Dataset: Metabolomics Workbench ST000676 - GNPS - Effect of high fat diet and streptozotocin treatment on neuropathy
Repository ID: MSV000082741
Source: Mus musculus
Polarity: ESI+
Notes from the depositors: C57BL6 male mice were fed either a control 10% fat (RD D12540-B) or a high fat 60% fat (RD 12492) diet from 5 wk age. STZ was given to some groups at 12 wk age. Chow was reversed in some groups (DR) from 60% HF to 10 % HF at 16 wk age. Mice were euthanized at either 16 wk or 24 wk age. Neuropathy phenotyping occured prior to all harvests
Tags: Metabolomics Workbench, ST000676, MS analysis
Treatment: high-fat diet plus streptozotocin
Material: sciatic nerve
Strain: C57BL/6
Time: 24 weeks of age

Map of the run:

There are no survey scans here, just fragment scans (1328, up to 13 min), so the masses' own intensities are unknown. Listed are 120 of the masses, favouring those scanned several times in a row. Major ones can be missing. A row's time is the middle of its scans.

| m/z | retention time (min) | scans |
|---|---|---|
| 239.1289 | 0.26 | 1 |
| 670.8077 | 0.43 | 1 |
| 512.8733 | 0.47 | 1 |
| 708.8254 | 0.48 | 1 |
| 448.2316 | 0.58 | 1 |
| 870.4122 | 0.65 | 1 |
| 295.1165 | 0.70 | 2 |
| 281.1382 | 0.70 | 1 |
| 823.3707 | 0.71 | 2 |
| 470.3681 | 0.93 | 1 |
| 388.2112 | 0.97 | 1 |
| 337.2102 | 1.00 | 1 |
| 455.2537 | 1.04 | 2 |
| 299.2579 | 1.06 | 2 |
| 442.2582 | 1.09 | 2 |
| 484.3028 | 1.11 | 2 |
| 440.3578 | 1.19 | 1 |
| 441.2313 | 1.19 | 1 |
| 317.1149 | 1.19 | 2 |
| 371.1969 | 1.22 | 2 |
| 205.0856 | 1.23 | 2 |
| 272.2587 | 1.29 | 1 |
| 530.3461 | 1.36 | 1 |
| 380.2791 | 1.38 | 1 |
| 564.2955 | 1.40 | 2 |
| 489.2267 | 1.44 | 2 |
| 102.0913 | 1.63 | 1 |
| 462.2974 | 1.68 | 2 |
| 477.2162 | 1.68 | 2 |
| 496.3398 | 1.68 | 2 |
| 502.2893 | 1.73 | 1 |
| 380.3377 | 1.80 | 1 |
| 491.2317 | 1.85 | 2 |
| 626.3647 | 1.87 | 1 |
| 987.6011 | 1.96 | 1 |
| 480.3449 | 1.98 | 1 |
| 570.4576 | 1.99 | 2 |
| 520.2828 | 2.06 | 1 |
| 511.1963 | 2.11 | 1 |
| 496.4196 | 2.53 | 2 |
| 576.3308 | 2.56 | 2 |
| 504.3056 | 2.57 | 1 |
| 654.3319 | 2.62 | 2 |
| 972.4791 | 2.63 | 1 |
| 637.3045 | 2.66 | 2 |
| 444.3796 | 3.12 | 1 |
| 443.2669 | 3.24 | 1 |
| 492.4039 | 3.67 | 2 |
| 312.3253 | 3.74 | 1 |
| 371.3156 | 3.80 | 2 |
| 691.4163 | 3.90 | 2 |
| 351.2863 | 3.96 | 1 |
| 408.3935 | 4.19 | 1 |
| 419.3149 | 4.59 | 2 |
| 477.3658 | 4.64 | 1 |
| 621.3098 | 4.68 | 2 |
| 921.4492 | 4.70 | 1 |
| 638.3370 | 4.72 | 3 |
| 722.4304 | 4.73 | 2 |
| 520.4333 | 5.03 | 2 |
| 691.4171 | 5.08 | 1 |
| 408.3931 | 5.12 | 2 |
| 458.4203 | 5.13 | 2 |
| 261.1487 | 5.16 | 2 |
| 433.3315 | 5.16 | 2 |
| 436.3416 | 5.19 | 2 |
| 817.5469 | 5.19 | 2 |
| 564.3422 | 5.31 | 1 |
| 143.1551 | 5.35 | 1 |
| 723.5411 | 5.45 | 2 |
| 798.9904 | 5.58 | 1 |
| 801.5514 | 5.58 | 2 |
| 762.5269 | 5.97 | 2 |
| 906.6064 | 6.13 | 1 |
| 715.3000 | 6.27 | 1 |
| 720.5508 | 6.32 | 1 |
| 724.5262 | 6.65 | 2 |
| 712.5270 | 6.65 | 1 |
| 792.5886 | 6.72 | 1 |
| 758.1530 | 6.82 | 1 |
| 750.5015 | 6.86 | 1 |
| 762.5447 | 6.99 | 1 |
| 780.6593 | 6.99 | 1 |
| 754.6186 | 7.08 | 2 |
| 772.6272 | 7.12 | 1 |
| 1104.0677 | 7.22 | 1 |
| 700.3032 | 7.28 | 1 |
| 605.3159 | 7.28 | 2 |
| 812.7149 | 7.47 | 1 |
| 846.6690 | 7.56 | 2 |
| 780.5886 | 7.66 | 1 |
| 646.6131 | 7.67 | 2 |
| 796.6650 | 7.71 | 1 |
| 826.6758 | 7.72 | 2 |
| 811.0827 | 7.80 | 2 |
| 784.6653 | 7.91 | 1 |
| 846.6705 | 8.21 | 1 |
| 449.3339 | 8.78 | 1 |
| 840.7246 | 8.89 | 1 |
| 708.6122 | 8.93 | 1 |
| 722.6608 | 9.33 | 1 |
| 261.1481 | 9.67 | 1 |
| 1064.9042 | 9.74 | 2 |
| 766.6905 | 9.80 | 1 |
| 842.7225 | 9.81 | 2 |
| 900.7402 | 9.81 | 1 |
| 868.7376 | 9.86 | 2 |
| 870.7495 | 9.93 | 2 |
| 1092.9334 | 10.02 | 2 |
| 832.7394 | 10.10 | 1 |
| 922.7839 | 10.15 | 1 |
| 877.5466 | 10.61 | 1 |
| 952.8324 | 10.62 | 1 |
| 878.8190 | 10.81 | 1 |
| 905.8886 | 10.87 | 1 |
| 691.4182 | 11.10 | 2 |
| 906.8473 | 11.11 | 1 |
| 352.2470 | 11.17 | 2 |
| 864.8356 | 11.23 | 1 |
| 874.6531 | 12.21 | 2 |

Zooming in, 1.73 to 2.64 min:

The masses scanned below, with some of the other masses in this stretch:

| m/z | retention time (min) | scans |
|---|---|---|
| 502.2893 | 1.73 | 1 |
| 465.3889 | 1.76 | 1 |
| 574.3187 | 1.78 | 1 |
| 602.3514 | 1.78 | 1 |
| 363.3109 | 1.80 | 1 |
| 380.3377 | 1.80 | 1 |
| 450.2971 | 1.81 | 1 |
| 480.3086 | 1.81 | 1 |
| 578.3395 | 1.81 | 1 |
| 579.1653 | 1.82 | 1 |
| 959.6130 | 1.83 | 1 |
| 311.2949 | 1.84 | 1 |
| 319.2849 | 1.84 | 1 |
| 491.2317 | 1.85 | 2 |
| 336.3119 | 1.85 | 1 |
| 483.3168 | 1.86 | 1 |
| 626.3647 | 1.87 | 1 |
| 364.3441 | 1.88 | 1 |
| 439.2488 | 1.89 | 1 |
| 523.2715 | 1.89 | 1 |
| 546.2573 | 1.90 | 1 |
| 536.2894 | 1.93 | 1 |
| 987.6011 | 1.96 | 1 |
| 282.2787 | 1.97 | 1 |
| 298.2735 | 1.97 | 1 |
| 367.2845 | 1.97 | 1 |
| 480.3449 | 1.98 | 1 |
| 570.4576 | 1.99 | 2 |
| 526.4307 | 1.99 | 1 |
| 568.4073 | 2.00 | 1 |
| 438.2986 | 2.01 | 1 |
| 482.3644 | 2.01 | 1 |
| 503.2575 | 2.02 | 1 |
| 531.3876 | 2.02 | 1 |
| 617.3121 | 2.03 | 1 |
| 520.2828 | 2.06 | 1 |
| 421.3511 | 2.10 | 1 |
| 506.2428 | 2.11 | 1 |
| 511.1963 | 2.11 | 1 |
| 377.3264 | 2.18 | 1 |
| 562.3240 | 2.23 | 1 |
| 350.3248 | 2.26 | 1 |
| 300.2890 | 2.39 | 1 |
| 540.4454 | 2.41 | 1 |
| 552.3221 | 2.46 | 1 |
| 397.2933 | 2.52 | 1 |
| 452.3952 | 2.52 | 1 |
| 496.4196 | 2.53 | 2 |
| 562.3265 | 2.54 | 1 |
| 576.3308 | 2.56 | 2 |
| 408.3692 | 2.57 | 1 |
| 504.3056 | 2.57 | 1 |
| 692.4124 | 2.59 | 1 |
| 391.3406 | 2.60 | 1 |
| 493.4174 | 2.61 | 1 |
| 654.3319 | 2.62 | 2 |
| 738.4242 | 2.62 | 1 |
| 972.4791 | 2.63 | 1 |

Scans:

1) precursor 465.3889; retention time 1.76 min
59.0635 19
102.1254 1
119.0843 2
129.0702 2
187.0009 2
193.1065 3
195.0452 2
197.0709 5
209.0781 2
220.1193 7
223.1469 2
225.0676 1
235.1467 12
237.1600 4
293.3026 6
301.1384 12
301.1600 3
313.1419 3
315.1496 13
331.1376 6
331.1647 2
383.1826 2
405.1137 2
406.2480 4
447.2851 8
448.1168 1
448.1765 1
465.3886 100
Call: Ion formula probably C24H53N2O6+. Another ion of the same compound would help confirm this.

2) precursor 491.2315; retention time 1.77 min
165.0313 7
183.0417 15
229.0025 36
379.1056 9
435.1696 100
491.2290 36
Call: Mass differences fit C4H8 to 435.1696. Ion formula probably C23H41O7P2+. (p = 0.59) Class: Benzene and substituted derivatives.

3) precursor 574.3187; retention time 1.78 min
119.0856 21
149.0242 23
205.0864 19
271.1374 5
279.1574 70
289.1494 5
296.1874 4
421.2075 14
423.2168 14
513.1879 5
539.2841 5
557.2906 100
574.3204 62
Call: Mass differences fit NH3 to 557.2906. Small ions: 119.0856 C9H11+. No confident formula. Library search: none.

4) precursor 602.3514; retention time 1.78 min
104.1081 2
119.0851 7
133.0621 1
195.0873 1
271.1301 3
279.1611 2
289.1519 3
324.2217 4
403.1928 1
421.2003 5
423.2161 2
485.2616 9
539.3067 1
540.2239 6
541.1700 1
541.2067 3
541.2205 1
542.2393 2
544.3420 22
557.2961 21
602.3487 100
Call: Mass differences fit C2H7N to 557.2961. Small ions: 119.0851 C9H11+. No confident formula. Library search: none.

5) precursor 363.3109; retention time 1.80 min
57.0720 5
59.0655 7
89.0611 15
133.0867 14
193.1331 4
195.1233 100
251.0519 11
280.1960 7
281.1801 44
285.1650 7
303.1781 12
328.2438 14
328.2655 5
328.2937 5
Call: [M+H]+ of C20H42O5; a weak lead is 3,6,9,12-Tetraoxatetracosan-1-ol, CCCCCCCCCCCCOCCOCCOCCOCCO or something close to it. This scan alone may not settle the call. (p = 0.59).
Ranked candidates for C20H42O5 [M+H]+: 3,6,9,12-Tetraoxatetracosan-1-ol, CCCCCCCCCCCCOCCOCCOCCOCCO (0.40) | 2-[2-[2-[2-(4-methylundecoxy)ethoxy]ethoxy]ethoxy]ethanol, CCCCCCCC(C)CCCOCCOCCOCCOCCO (0.04) | 2-[2-[2-[2-(3-methylundecoxy)ethoxy]ethoxy]ethoxy]ethanol, CCCCCCCCC(C)CCOCCOCCOCCOCCO (0.04) | 2-[2-[2-[2-(2-methylundecoxy)ethoxy]ethoxy]ethoxy]ethanol, CCCCCCCCCC(C)COCCOCCOCCOCCO (0.04) | 2-[2-[2-(2-dodecan-2-yloxyethoxy)ethoxy]ethoxy]ethanol, CCCCCCCCCCC(C)OCCOCCOCCOCCO (0.04) | not listed (0.44)

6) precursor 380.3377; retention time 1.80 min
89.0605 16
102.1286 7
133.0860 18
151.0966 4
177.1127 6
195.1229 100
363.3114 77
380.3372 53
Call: Appears at about the same time as scan 5, and the two masses fit one molecule, C20H42O5, as [M+H]+ there and [M+NH4]+ here. Mass differences fit NH3 to 363.3114. Fragment formulas: 363.3114 C20H43O5+, 195.1229 C8H19O5+, 151.0966 C6H15O4+. [M+NH4]+ of C20H42O5; probably 3,6,9,12-Tetraoxatetracosan-1-ol, CCCCCCCCCCCCOCCOCCOCCOCCO or a near isomer. (p = 0.79) Class: Organooxygen compounds.

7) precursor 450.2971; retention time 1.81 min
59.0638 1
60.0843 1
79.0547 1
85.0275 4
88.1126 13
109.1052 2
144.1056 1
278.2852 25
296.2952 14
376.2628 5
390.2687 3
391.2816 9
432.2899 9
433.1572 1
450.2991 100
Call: Assigned ions: 376.2628 C19H39NO4P+, 296.2952 C19H38NO+, 278.2852 C19H36N+, 88.1126 C5H14N+. Ion formula probably C22H45NO6P+. (p = 0.77)

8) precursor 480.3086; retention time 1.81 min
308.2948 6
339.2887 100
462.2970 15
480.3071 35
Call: Level 3: LPE 18:1 | C23H46NO7P | [M+H]+.

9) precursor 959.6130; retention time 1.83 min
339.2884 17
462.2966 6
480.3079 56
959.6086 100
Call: Comes out with scan 8, and together they fit one molecule, C23H46NO7P, as [M+H]+ there and [2M+H]+ here. The ion is then C46H93N2O14P2+.

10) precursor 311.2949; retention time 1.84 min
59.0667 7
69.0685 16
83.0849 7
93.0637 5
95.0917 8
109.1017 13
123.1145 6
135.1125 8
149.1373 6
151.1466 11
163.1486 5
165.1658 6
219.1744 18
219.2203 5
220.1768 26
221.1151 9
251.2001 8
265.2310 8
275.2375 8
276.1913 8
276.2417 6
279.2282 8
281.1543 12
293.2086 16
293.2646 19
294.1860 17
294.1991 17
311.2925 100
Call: Small ions: 109.1017 C8H13+, 83.0849 C6H11+. No confident formula. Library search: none.

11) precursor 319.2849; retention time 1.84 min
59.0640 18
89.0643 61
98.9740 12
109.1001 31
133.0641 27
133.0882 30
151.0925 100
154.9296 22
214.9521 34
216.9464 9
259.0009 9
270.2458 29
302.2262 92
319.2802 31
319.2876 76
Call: Ion C18H39O4+, likely [M+H]+ of C18H38O4; structure open.

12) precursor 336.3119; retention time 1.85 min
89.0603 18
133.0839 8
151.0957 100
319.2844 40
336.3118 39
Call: Comes out with scan 11, and the two masses fit one molecule, C18H38O4, as [M+H]+ there and [M+NH4]+ here. Mass differences fit NH3 to 319.2844. [M+NH4]+ of C18H38O4; probably Triethylene Glycol Monododecyl Ether, CCCCCCCCCCCCOCCOCCOCCO or a near isomer. (p = 0.80) Class: Organooxygen compounds.

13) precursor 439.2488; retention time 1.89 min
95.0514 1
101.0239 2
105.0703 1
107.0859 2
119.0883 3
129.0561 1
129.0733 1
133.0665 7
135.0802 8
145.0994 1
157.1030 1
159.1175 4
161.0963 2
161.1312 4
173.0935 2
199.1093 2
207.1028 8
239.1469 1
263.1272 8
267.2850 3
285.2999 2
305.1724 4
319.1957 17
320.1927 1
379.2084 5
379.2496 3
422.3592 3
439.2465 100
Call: Small ions: 159.1175 C12H15+, 107.0859 C8H11+, 105.0703 C8H9+, 101.0239 C4H5O3+. No confident formula. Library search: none.

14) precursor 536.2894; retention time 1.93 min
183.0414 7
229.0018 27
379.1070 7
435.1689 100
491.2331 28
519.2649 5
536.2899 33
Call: Mass differences fit C2H7N to 491.2331. Candidate ion formulas, none certain: C25H48NO7P2+, score 0.62. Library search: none.

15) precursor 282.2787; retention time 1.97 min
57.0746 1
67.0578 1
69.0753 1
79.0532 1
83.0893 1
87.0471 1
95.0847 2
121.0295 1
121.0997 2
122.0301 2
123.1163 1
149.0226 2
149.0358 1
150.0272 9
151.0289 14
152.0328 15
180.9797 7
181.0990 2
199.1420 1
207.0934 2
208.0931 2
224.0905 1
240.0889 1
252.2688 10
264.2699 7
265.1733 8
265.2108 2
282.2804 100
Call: Mass differences fit CH2O to 252.2688. Ion formula probably C18H36NO+.

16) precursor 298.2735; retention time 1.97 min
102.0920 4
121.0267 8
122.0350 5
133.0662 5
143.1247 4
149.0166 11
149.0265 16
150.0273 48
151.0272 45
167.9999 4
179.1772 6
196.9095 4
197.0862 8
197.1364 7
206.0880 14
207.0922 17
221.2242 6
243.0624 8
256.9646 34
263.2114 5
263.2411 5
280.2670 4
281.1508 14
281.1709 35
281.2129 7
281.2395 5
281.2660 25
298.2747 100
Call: Ion formula probably C18H36NO2+. This scan alone may not settle the call. Some main peaks are unassigned, so the spectrum may be mixed.

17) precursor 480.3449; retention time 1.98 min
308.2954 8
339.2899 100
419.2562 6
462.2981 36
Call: Ion formula probably C24H51NO6P+. (p = 0.57)

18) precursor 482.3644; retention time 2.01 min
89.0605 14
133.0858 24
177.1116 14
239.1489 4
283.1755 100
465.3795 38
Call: Ion formula probably C24H53NO6P+.

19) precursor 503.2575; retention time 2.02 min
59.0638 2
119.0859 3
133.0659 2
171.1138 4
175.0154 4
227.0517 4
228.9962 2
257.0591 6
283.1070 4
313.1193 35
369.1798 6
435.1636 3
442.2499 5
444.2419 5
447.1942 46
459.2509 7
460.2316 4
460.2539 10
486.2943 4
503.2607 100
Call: Mass differences fit HNCO to 460.2539, C4H8 to 447.1942. Small ions: 119.0859 C9H11+. No confident formula. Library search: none.

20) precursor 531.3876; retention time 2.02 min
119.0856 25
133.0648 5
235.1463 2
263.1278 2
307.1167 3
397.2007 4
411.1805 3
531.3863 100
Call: Ion C27H56NaO8+, likely [M+Na]+ of C27H56O8; structure open. (p = 0.84) Class: Organooxygen compounds. Another ion of the same compound would help confirm this.

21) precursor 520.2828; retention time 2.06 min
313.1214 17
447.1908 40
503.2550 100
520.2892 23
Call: Mass differences fit NH3 to 503.2550. Candidate ion formulas, none certain: C30H38N3O5+, score 0.17. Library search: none.

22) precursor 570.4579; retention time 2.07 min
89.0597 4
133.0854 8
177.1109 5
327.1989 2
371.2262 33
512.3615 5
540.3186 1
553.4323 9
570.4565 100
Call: Assigned ions: 553.4323 C29H61O9+, 371.2262 C16H35O9+, 177.1109 C8H17O4+, 133.0854 C6H13O3+. Ion C29H64NO9+, likely [M+NH4]+ of C29H60O9; structure open. (p = 0.96). Class: Organooxygen compounds.
Ranked candidates for C29H60O9 [M+NH4]+: CCCCCCCCCCCC(C)OCCOCCOCCOCCOCCOCCOCCOCCO (0.23) | CCCCCCCCCCCCCOCCOCCOCCOCCOCCOCCOCCOCCO (0.06) | CCCCCCC(CCCCCC)OCCOCCOCCOCCOCCOCCOCCOCCO (in silico) (0.03) | not listed (0.68)

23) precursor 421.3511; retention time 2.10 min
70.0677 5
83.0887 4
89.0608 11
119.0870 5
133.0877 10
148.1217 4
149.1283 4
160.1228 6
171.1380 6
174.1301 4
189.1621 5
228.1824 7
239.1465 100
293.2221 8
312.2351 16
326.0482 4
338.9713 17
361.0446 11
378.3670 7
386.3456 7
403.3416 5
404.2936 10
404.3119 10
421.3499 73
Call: Ion formula probably C23H49O6+. This scan alone may not settle the call.

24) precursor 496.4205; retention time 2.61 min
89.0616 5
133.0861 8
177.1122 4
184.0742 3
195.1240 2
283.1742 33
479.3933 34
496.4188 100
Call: Assigned product ions: 479.3933 C26H55O7+, 283.1742 C12H27O7+. Ion C26H58NO7+, likely [M+NH4]+ of C26H54O7; structure open. (p = 0.98) Class: Organooxygen compounds.

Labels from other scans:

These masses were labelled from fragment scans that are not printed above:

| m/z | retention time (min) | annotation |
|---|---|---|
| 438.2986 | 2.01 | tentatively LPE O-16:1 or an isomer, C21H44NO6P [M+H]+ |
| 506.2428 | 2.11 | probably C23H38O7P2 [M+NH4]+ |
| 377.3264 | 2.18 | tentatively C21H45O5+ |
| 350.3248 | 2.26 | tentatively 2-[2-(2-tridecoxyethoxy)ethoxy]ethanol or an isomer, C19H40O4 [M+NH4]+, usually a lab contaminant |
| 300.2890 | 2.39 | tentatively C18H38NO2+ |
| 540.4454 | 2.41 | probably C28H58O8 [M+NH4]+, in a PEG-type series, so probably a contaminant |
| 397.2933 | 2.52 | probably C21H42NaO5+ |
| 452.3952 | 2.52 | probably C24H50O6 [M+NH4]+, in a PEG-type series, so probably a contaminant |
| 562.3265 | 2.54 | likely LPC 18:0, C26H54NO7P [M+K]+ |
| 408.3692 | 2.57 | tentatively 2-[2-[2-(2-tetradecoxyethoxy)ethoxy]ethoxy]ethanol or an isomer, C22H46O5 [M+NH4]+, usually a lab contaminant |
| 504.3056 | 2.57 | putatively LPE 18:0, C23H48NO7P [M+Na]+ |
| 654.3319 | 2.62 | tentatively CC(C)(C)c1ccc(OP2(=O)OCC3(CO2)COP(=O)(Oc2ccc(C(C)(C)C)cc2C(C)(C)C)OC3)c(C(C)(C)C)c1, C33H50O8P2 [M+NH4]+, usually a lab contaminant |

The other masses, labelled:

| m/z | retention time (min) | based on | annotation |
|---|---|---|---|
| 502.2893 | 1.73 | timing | probably [M+Na]+ of the molecule that gives 480.3086 (LPE 18:1) |
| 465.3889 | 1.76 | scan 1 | tentatively C24H53N2O6+ |
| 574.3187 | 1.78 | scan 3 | unassigned |
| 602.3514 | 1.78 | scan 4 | unassigned |
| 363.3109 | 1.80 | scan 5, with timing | probably [M+H]+ of the molecule that gives 380.3377 (likely 3,6,9,12-Tetraoxatetracosan-1-ol or an isomer), usually a lab contaminant |
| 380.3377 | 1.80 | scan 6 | likely 3,6,9,12-Tetraoxatetracosan-1-ol or an isomer, C20H42O5 [M+NH4]+, usually a lab contaminant |
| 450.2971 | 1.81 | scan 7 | tentatively C22H45NO6P+ |
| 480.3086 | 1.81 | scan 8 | LPE 18:1, C23H46NO7P [M+H]+ |
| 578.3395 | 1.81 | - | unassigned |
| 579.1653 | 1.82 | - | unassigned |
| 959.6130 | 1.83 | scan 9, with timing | probably [2M+H]+ of the molecule that gives 480.3086 (LPE 18:1) |
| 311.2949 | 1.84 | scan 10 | unassigned |
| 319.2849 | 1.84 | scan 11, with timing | probably [M+H]+ of the molecule that gives 336.3119 (likely Triethylene Glycol Monododecyl Ether or an isomer), usually a lab contaminant |
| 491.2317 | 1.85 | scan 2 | tentatively C23H41O7P2+ |
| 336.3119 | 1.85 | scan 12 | likely Triethylene Glycol Monododecyl Ether or an isomer, C18H38O4 [M+NH4]+, usually a lab contaminant |
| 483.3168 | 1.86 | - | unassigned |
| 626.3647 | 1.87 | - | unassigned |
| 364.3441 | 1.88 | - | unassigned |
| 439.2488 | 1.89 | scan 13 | unassigned |
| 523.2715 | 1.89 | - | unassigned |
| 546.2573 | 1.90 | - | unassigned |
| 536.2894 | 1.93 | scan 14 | unassigned |
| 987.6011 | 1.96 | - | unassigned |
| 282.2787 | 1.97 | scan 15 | tentatively C18H36NO+ |
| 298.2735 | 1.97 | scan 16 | tentatively C18H36NO2+ (the spectrum may be mixed) |
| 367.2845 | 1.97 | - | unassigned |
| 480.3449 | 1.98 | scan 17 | tentatively C24H51NO6P+ |
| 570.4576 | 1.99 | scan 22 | probably C29H60O9 [M+NH4]+ |
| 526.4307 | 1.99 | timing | probably [M+NH4]+ of the molecule that gives 531.3876 (C27H56O8) |
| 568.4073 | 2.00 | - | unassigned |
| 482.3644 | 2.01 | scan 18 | tentatively C24H53NO6P+ |
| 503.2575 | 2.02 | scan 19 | unassigned |
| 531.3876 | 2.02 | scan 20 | probably C27H56O8 [M+Na]+ |
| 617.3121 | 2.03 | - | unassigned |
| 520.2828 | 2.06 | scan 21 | unassigned |
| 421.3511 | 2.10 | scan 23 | tentatively C23H49O6+ |
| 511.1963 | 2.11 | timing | probably [M+Na]+ of the molecule that gives 506.2428 (C23H38O7P2) |
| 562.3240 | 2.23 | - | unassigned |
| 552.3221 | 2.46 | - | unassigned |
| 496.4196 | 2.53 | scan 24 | probably C26H54O7 [M+NH4]+, in a PEG-type series, so probably a contaminant |
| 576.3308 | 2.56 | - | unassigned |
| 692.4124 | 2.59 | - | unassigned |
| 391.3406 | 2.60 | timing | probably [M+H]+ of the molecule that gives 408.3692 (C22H46O5), usually a lab contaminant |
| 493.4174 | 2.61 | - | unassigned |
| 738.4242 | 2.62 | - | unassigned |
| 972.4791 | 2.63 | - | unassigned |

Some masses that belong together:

- At 1.80 min, 2 masses probably come from one molecule, likely 3,6,9,12-Tetraoxatetracosan-1-ol or an isomer (C20H42O5), usually a lab contaminant: 380.3377 [M+NH4]+ and 363.3109 [M+H]+.
- At 1.81 min, 3 masses probably come from one molecule, LPE 18:1 (C23H46NO7P): 480.3086 [M+H]+, 502.2893 [M+Na]+ and 959.6130 [2M+H]+.
- At 1.85 min, 2 masses probably come from one molecule, likely Triethylene Glycol Monododecyl Ether or an isomer (C18H38O4), usually a lab contaminant: 336.3119 [M+NH4]+ and 319.2849 [M+H]+.
- At 2.02 min, 2 masses probably come from one molecule, C27H56O8: 531.3876 [M+Na]+ and 526.4307 [M+NH4]+.
- At 2.11 min, 2 masses probably come from one molecule, C23H38O7P2: 506.2428 [M+NH4]+ and 511.1963 [M+Na]+.
- At 2.57 min, 2 masses probably come from one molecule, tentatively 2-[2-[2-(2-tetradecoxyethoxy)ethoxy]ethoxy]ethanol or an isomer (C22H46O5), usually a lab contaminant: 408.3692 [M+NH4]+ and 391.3406 [M+H]+.